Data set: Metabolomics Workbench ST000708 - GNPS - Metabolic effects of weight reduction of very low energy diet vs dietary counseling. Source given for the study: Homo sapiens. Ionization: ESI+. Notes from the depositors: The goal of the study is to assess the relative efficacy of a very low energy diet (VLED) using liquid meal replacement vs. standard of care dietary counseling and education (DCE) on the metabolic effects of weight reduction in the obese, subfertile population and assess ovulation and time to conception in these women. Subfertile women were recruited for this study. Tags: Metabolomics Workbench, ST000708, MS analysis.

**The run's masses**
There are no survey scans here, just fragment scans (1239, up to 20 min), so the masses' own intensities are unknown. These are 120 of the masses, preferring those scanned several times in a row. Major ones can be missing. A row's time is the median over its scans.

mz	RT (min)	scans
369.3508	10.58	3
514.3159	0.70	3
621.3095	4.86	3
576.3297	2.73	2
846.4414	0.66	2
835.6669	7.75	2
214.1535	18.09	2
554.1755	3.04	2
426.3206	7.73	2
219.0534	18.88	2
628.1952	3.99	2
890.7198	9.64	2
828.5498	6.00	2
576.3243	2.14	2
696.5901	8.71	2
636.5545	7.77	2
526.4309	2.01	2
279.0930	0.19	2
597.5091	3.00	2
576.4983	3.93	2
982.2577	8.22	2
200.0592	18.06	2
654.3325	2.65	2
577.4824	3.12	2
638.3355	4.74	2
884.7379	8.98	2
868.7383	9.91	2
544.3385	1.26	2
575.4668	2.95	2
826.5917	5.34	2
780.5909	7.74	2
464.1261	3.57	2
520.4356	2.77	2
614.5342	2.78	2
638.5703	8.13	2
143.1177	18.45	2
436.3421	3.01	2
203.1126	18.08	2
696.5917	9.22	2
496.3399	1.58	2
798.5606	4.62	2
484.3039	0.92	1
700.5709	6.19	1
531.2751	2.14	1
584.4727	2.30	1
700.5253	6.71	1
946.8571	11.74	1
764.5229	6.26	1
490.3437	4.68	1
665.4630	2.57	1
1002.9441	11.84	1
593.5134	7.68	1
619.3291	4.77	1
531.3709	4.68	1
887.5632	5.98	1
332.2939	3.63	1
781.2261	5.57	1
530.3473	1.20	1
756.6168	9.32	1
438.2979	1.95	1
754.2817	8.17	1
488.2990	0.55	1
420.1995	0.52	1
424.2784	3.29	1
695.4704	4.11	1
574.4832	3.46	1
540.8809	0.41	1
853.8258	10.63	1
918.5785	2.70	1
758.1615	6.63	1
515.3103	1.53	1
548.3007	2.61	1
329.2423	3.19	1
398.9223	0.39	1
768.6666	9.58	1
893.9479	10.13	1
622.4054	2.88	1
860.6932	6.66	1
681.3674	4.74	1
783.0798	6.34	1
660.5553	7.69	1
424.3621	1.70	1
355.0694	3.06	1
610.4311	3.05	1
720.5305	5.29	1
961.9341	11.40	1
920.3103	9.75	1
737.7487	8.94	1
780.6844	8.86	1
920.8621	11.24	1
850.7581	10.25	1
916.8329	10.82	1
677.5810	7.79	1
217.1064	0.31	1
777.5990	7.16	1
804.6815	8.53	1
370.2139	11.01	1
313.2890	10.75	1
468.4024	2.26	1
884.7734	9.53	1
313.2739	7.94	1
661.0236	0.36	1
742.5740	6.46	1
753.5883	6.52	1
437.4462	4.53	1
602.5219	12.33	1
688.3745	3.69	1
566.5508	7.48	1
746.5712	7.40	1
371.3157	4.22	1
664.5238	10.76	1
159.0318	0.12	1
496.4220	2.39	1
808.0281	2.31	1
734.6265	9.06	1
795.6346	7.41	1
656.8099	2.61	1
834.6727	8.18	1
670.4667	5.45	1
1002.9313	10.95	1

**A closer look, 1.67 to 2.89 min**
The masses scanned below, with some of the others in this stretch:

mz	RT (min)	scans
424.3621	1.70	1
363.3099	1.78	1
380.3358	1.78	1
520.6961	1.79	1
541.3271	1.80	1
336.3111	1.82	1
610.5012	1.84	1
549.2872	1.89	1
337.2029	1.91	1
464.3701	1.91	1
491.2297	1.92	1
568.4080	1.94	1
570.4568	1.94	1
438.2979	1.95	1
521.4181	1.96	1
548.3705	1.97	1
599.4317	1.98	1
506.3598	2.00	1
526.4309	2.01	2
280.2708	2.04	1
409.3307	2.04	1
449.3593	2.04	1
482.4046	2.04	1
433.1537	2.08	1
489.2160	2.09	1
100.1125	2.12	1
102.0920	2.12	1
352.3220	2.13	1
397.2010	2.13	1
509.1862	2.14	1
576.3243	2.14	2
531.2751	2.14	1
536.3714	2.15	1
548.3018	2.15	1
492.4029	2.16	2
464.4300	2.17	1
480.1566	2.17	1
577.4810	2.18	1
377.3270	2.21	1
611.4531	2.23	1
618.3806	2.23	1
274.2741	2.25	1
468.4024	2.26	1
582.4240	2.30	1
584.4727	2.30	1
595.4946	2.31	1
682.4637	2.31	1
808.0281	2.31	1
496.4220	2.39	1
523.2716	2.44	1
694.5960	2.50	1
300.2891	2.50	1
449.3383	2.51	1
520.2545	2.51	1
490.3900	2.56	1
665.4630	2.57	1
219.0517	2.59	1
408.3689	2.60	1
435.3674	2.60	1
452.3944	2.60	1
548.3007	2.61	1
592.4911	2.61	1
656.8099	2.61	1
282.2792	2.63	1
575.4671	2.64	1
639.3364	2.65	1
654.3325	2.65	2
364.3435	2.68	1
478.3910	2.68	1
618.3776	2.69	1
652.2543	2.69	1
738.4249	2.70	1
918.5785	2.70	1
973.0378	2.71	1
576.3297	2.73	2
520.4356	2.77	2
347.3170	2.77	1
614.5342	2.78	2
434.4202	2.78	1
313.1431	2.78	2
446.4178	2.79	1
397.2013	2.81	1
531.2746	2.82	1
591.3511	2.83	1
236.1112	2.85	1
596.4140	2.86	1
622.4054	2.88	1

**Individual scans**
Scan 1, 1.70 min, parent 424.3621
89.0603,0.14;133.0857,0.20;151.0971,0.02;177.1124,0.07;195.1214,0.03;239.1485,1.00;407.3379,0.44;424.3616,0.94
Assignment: [M+NH4]+ of C22H46O6; probably Laureth-5, CCCCCCCCCCCCOCCOCCOCCOCCOCCO or a near isomer. Class: Organooxygen compounds.
Fragment ions:
  424.3616: C22H50NO6+ (precursor)
  407.3379: C22H47O6+ (loss of NH3)
  239.1485: C10H23O6+ (loss of C12H27N)

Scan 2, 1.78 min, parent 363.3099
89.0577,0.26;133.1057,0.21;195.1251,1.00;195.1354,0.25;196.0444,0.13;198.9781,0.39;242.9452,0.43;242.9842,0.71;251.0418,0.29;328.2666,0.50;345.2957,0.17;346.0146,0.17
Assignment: Ion formula probably C20H43O5+. This scan alone may not settle the call.

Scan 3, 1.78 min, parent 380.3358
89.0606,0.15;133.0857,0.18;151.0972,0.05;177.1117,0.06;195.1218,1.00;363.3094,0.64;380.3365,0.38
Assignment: [M+NH4]+ of C20H42O5; probably 3,6,9,12-Tetraoxatetracosan-1-ol, CCCCCCCCCCCCOCCOCCOCCOCCO or a near isomer. Class: Organooxygen compounds.
Fragment ions:
  380.3365: C20H46NO5+ (precursor)
  363.3094: C20H43O5+ (loss of NH3)
  195.1218: C8H19O5+ (loss of C12H27N)
  151.0972: C6H15O4+

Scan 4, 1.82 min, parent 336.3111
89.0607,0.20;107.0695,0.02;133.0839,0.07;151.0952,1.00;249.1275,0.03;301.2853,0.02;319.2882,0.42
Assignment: [M+NH4]+ of C18H38O4; probably Triethylene Glycol Monododecyl Ether, CCCCCCCCCCCCOCCOCCOCCO or a near isomer. Class: Organooxygen compounds. This scan alone may not settle the call.
Fragment ions:
  151.0952: C6H15O4+ (loss of C12H27N)

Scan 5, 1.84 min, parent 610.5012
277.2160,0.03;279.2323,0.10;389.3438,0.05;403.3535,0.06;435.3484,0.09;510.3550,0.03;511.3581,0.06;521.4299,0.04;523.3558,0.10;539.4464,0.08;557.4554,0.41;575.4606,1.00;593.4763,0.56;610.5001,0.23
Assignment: Ion formula probably C36H68NO6+. This scan alone may not settle the call.

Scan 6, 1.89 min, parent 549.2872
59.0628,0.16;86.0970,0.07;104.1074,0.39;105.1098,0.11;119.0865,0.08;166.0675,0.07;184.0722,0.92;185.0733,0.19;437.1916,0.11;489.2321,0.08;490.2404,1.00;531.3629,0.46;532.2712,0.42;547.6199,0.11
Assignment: Fragments with one fitting formula: 119.0865 C9H11+, 104.1074 C5H14NO+, 86.0970 C5H12N+.

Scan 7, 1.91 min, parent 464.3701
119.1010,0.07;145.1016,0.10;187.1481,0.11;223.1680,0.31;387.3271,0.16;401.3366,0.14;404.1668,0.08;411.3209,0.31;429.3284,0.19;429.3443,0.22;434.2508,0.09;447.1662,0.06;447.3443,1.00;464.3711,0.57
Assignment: Tentative formulas, best first: C26H51NNaO4+, score 0.69. Top candidate: [M+Na]+ of C26H51NO4. Under C26H51NNaO4+: assigned product ions: 447.3443 C26H48NaO4+, 401.3366 C25H46NaO2+, 387.3271 C26H43O2+, 187.1481 C14H19+, 145.1016 C11H13+. Mass differences fit NH3 to 447.3443.

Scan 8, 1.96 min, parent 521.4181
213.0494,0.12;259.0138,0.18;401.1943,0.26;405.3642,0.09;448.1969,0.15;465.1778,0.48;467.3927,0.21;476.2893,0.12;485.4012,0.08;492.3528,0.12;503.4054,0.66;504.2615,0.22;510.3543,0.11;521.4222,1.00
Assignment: Ion formula probably C32H57O5+.

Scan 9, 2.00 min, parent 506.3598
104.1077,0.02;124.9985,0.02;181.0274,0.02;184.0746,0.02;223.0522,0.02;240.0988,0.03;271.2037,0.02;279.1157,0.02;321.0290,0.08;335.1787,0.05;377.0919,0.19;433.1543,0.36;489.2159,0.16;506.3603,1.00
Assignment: Ion formula probably C26H53NO6P+.

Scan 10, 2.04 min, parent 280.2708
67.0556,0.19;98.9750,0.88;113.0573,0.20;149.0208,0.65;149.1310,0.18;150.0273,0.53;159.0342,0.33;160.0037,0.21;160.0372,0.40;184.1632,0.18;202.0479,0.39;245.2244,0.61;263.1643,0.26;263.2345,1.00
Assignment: Unknown.

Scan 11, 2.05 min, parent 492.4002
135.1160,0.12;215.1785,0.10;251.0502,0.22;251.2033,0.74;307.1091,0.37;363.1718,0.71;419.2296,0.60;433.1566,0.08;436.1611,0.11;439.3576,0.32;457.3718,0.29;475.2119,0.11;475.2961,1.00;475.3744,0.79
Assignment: Mass differences fit NH3 to 475.3744. Fragments with one fitting formula: 135.1160 C10H15+.

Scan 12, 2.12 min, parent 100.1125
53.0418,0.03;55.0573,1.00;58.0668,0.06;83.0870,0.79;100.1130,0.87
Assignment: The ion is C6H14N+. Possibly formed in the source.

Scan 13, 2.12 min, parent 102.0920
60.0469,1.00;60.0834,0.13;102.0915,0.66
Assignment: Ion formula probably C5H12NO+. Some main peaks are unassigned, so the spectrum may be mixed.

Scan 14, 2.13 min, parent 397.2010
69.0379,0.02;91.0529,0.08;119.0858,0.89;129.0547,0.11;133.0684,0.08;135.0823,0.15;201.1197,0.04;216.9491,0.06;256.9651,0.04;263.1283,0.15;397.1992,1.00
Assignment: Ion formula probably C24H29O5+. This spectrum alone may not be enough to confirm it.
Fragment ions:
  397.1992: C24H29O5+ (precursor)
  263.1283: C15H19O4+ (loss of C9H10O)
  129.0547: C6H9O3+
  119.0858: C9H11+

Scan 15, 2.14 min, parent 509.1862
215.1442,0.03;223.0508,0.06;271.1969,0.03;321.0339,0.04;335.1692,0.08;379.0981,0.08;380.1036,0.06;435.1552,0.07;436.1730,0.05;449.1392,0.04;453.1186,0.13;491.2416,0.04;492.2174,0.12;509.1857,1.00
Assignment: Unknown.

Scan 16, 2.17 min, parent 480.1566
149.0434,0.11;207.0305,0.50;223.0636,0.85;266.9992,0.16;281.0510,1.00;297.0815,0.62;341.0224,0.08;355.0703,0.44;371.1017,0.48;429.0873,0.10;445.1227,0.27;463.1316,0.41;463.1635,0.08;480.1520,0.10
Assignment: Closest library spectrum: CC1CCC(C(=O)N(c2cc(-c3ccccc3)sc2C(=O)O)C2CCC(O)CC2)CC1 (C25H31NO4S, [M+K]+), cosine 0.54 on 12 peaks; too weak to name it. Mass differences fit NH3 to 463.1316.

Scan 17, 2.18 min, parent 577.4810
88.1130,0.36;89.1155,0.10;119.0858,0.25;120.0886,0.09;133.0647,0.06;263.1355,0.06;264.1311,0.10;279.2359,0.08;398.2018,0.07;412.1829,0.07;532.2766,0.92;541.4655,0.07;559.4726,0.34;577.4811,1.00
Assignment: Ion formula probably C36H65O5+. This scan alone may not settle the call.

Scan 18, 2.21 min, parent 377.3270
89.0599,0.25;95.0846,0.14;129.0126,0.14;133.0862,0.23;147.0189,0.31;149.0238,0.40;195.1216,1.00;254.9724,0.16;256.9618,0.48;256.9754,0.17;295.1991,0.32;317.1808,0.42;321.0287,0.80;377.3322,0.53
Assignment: C21H45O5+; most likely C21H44O5 as [M+H]+. No structure assigned.

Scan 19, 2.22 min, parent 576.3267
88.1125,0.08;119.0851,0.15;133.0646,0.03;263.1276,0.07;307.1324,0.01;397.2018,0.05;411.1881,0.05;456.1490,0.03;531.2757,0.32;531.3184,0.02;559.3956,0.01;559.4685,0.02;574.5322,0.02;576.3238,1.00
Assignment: Fragments with one fitting formula: 119.0851 C9H11+, 88.1125 C5H14N+.

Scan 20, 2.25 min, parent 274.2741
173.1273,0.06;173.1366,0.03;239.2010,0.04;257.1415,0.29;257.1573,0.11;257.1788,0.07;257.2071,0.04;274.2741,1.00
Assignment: Ion formula probably C16H36NO2+.

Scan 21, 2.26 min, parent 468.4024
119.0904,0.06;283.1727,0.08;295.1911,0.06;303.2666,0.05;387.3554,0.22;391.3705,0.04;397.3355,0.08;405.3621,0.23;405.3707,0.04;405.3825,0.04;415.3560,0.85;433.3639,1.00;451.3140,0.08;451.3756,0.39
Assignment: Ion formula probably C28H54NO4+. This scan alone may not settle the call.
Fragment ions:
  451.3756: C28H51O4+ (loss of NH3)
  415.3560: C28H47O2+ (loss of 2 H2O + NH3)
  405.3707: C27H49O2+ (loss of CH5NO2)
  405.3621: C26H47NO2+•

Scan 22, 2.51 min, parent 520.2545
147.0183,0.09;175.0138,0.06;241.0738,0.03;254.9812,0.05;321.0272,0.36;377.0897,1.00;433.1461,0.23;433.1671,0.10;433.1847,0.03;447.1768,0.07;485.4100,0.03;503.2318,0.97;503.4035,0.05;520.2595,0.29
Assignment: No annotation.

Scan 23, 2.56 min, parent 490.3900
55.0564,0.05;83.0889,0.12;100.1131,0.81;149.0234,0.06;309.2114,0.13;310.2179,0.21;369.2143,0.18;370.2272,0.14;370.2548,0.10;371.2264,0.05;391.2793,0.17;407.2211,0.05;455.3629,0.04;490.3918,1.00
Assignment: Ion formula probably C30H52NO4+.

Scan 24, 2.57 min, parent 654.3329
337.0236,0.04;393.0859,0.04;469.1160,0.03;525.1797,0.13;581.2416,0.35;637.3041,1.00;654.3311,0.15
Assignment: [M+NH4]+ of C33H50O8P2; best candidate, uncertain: CC(C)(C)c1ccc(OP2(=O)OCC3(CO2)COP(=O)(Oc2ccc(C(C)(C)C)cc2C(C)(C)C)OC3)c(C(C)(C)C)c1.
Chance of each structure for C33H50O8P2 [M+NH4]+:
  CC(C)(C)c1ccc(OP2(=O)OCC3(CO2)COP(=O)(Oc2ccc(C(C)(C)C)cc2C(C)(C)C)OC3)c(C(C)(C)C)c1: 63%
  none of these: 37%
Fragment ions:
  654.3311: C33H54NO8P2+ (precursor)
  637.3041: C33H51O8P2+ (loss of NH3)
  581.2416: C29H43O8P2+ (loss of C4H11N)
  525.1797: C25H35O8P2+ (loss of C8H19N)
  393.0859: C15H23O8P2+

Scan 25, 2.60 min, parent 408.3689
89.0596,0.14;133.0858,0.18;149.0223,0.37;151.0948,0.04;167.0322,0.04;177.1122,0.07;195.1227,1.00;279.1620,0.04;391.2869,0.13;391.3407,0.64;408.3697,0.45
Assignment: Tentatively 2-[2-[2-(2-tetradecoxyethoxy)ethoxy]ethoxy]ethanol, CCCCCCCCCCCCCCOCCOCCOCCOCCO or a related isomer (C22H46O5, [M+NH4]+). Class: Organooxygen compounds.
Fragment ions:
  408.3697: C22H50NO5+ (precursor)
  391.3407: C22H47O5+ (loss of NH3)
  195.1227: C8H19O5+

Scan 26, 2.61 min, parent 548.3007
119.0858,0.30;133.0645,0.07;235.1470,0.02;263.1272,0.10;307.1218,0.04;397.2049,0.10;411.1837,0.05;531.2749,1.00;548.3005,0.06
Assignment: C33H42NO6+; most likely C33H38O6 as [M+NH4]+. No structure assigned.
Fragment ions:
  548.3005: C33H42NO6+ (precursor)
  531.2749: C33H39O6+ (loss of NH3)
  263.1272: C15H19O4+
  133.0645: C9H9O+
  119.0858: C9H11+

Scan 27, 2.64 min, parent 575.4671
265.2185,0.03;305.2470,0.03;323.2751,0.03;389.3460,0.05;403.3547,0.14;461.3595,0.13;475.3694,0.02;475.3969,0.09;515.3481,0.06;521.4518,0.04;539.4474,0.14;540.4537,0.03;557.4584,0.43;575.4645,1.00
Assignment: Ion formula probably C36H63O5+. This scan alone may not settle the call.
Fragment ions:
  575.4645: C36H63O5+ (precursor)
  557.4584: C36H61O4+ (loss of H2O)
  539.4474: C36H59O3+ (loss of 2 H2O)
  461.3595: C29H49O4+ (loss of C7H14O)
  403.3547: C27H47O2+ (loss of C9H16O3)
  305.2470: C20H33O2+

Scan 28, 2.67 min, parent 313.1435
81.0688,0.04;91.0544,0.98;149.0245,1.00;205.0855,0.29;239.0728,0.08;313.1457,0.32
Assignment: The ion is C19H21O4+. Class: Benzene and substituted derivatives.
Fragment ions:
  313.1457: C19H21O4+ (precursor)
  205.0855: C12H13O3+ (loss of C7H8O)
  91.0544: C7H7+
  81.0688: C6H9+

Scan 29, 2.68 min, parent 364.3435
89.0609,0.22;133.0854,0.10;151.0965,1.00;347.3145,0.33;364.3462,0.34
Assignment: [M+NH4]+ of C20H42O4; probably 2-[2-(2-tetradecoxyethoxy)ethoxy]ethanol, CCCCCCCCCCCCCCOCCOCCOCCO or a near isomer. Class: Organooxygen compounds.
Fragment ions:
  347.3145: C20H43O4+ (loss of NH3)
  151.0965: C6H15O4+

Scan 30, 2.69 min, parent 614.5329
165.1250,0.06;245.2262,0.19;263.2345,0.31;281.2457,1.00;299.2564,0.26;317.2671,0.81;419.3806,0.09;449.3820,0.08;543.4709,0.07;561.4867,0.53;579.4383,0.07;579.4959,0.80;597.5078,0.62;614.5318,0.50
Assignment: C36H72NO6+; most likely C36H68O6 as [M+NH4]+. No structure assigned.
Fragment ions:
  614.5318: C36H72NO6+ (precursor)
  597.5078: C36H69O6+ (loss of NH3)
  579.4959: C36H67O5+ (loss of H2O + NH3)
  561.4867: C36H65O4+ (loss of 2 H2O + NH3)
  449.3820: C25H53O6+ (loss of C11H19N)
  317.2671: C18H37O4+
  299.2564: C18H35O3+
  281.2457: C18H33O2+
  245.2262: C18H29+

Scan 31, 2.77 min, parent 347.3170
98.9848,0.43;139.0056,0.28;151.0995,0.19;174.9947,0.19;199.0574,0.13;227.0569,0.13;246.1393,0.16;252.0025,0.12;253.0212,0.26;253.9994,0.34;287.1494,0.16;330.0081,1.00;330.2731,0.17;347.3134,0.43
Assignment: Ion formula probably C20H43O4+. This spectrum alone may not be enough to confirm it.

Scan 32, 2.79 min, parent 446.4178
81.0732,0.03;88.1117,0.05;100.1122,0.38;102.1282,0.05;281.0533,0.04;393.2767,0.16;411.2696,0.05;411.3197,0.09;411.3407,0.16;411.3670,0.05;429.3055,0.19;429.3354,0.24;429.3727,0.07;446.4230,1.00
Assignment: Fragments with one fitting formula: 102.1282 C6H16N+, 100.1122 C6H14N+, 88.1117 C5H14N+.

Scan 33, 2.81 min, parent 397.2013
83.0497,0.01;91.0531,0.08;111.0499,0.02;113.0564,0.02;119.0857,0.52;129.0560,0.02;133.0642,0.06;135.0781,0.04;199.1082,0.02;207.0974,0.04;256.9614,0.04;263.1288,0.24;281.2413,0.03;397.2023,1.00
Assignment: The ion is C24H29O5+.
Chance of each structure for C24H30O6 [M+H-H2O]+:
  Dimethyldibenzylidene sorbitol, Cc1ccc(C2OC3COC(c4ccc(C)c(C)c4)OC3C(C(O)CO)O2)cc1C: 21%
  Cc1ccc(C)c(C2OC3COC(c4cc(C)ccc4C)OC3C(C(O)CO)O2)c1: 4%
  none of these: 75%
Fragment ions:
  397.2023: C24H29O5+ (precursor)
  263.1288: C15H19O4+ (loss of C9H10O)
  133.0642: C9H9O+
  119.0857: C9H11+
  91.0531: C7H7+

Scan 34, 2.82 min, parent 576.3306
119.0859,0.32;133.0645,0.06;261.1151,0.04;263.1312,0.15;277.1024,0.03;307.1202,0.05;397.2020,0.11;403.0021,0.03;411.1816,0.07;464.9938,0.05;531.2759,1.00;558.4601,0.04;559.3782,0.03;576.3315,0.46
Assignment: Tentative formulas, best first: C35H46NO6+, score 0.27. Fragments with one fitting formula: 119.0859 C9H11+.

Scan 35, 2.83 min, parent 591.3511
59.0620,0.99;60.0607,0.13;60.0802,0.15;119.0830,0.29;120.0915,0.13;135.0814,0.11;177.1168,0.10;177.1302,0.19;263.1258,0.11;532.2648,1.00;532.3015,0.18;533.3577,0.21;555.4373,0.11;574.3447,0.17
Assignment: Fragments with one fitting formula: 135.0814 C9H11O+, 60.0802 C3H10N+.

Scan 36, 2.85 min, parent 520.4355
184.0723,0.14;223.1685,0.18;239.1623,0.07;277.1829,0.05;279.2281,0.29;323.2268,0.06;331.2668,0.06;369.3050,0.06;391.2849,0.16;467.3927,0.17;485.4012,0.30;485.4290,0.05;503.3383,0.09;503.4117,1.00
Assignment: Tentative formulas, best first: C32H58NO4+, score 0.85. Top candidate: [M+NH4]+ of C32H54O4. Under C32H58NO4+: fragment formulas: 503.4117 C32H55O4+, 485.4012 C32H53O3+, 391.2849 C24H39O4+, 239.1623 C14H23O3+, 223.1685 C14H23O2+.

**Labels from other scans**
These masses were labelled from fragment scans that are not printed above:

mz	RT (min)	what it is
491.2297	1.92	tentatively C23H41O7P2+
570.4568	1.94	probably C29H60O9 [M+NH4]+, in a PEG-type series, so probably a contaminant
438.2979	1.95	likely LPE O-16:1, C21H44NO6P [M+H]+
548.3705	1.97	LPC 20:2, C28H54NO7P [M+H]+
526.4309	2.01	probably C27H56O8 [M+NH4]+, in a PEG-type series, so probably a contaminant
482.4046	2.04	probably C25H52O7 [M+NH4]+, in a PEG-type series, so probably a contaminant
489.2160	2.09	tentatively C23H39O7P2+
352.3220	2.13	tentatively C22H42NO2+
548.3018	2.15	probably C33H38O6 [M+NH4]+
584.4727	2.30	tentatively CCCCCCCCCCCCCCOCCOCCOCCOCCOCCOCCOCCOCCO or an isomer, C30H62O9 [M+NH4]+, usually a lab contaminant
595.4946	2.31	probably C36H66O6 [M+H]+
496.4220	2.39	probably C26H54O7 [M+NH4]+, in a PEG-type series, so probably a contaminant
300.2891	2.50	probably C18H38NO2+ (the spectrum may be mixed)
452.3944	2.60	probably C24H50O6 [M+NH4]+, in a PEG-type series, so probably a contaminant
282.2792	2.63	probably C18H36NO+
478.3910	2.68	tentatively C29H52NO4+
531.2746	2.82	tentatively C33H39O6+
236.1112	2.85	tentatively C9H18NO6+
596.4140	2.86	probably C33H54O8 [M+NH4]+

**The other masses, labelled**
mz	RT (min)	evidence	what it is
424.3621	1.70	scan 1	likely Laureth-5 or an isomer, C22H46O6 [M+NH4]+, usually a lab contaminant
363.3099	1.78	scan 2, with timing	probably [M+H]+ of the molecule that gives 380.3358 (likely 3,6,9,12-Tetraoxatetracosan-1-ol or an isomer), usually a lab contaminant
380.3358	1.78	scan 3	likely 3,6,9,12-Tetraoxatetracosan-1-ol or an isomer, C20H42O5 [M+NH4]+, usually a lab contaminant
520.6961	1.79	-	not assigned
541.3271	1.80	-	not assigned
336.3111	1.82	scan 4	likely Triethylene Glycol Monododecyl Ether or an isomer, C18H38O4 [M+NH4]+, usually a lab contaminant
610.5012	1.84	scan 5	tentatively C36H68NO6+
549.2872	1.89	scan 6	not assigned
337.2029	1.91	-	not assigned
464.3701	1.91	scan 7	not assigned
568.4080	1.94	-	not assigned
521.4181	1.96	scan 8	tentatively C32H57O5+
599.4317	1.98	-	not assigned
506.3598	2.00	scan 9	tentatively C26H53NO6P+
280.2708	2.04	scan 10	not assigned
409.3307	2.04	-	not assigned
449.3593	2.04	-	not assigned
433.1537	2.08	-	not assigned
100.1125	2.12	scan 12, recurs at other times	probably C6H14N+ (perhaps background, or a peak's tail)
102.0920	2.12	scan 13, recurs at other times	tentatively C5H12NO+ (the spectrum may be mixed) (perhaps background, or a peak's tail)
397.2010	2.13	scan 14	tentatively C24H29O5+
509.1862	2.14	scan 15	not assigned
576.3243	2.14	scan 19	not assigned
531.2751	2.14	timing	probably [M+H]+ of the molecule that gives 548.3018 (C33H38O6)
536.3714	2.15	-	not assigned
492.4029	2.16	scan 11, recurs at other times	not assigned (perhaps background, or a peak's tail)
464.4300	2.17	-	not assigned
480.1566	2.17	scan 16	not assigned
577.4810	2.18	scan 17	tentatively C36H65O5+
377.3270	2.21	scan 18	probably C21H44O5 [M+H]+
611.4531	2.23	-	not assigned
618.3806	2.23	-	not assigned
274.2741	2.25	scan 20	tentatively C16H36NO2+
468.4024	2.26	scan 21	tentatively C28H54NO4+
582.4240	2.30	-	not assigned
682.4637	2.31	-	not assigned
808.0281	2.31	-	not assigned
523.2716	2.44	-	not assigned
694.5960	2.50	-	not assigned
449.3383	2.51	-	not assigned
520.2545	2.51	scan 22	not assigned
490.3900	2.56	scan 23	tentatively C30H52NO4+
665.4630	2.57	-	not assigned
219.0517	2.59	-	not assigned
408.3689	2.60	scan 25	tentatively 2-[2-[2-(2-tetradecoxyethoxy)ethoxy]ethoxy]ethanol or an isomer, C22H46O5 [M+NH4]+, usually a lab contaminant
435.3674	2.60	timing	probably [M+H]+ of the molecule that gives 452.3944 (C24H50O6), in a PEG-type series, so probably a contaminant
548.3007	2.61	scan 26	probably C33H38O6 [M+NH4]+
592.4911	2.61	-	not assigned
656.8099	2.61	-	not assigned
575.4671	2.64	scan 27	tentatively C36H63O5+
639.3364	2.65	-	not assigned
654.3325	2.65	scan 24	tentatively CC(C)(C)c1ccc(OP2(=O)OCC3(CO2)COP(=O)(Oc2ccc(C(C)(C)C)cc2C(C)(C)C)OC3)c(C(C)(C)C)c1, C33H50O8P2 [M+NH4]+, usually a lab contaminant
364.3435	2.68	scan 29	likely 2-[2-(2-tetradecoxyethoxy)ethoxy]ethanol or an isomer, C20H42O4 [M+NH4]+, usually a lab contaminant
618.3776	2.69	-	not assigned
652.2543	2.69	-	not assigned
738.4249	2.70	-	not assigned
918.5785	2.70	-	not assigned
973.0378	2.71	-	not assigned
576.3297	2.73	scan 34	not assigned
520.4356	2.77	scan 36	not assigned
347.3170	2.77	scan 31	tentatively C20H43O4+
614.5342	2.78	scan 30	probably C36H68O6 [M+NH4]+
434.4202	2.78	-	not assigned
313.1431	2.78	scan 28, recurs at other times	C19H21O4+ (perhaps background, or a peak's tail)
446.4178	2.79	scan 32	not assigned
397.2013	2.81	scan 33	C24H29O5+
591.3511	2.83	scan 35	not assigned
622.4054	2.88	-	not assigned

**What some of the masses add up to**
- At 1.78 min, 2 masses probably come from one molecule, likely 3,6,9,12-Tetraoxatetracosan-1-ol or an isomer (C20H42O5), usually a lab contaminant: 380.3358 [M+NH4]+ and 363.3099 [M+H]+.
- At 2.15 min, 2 masses probably come from one molecule, C33H38O6: 548.3018 [M+NH4]+ and 531.2751 [M+H]+.
- At 2.60 min, 2 masses probably come from one molecule, C24H50O6, in a PEG-type series, so probably a contaminant: 452.3944 [M+NH4]+ and 435.3674 [M+H]+.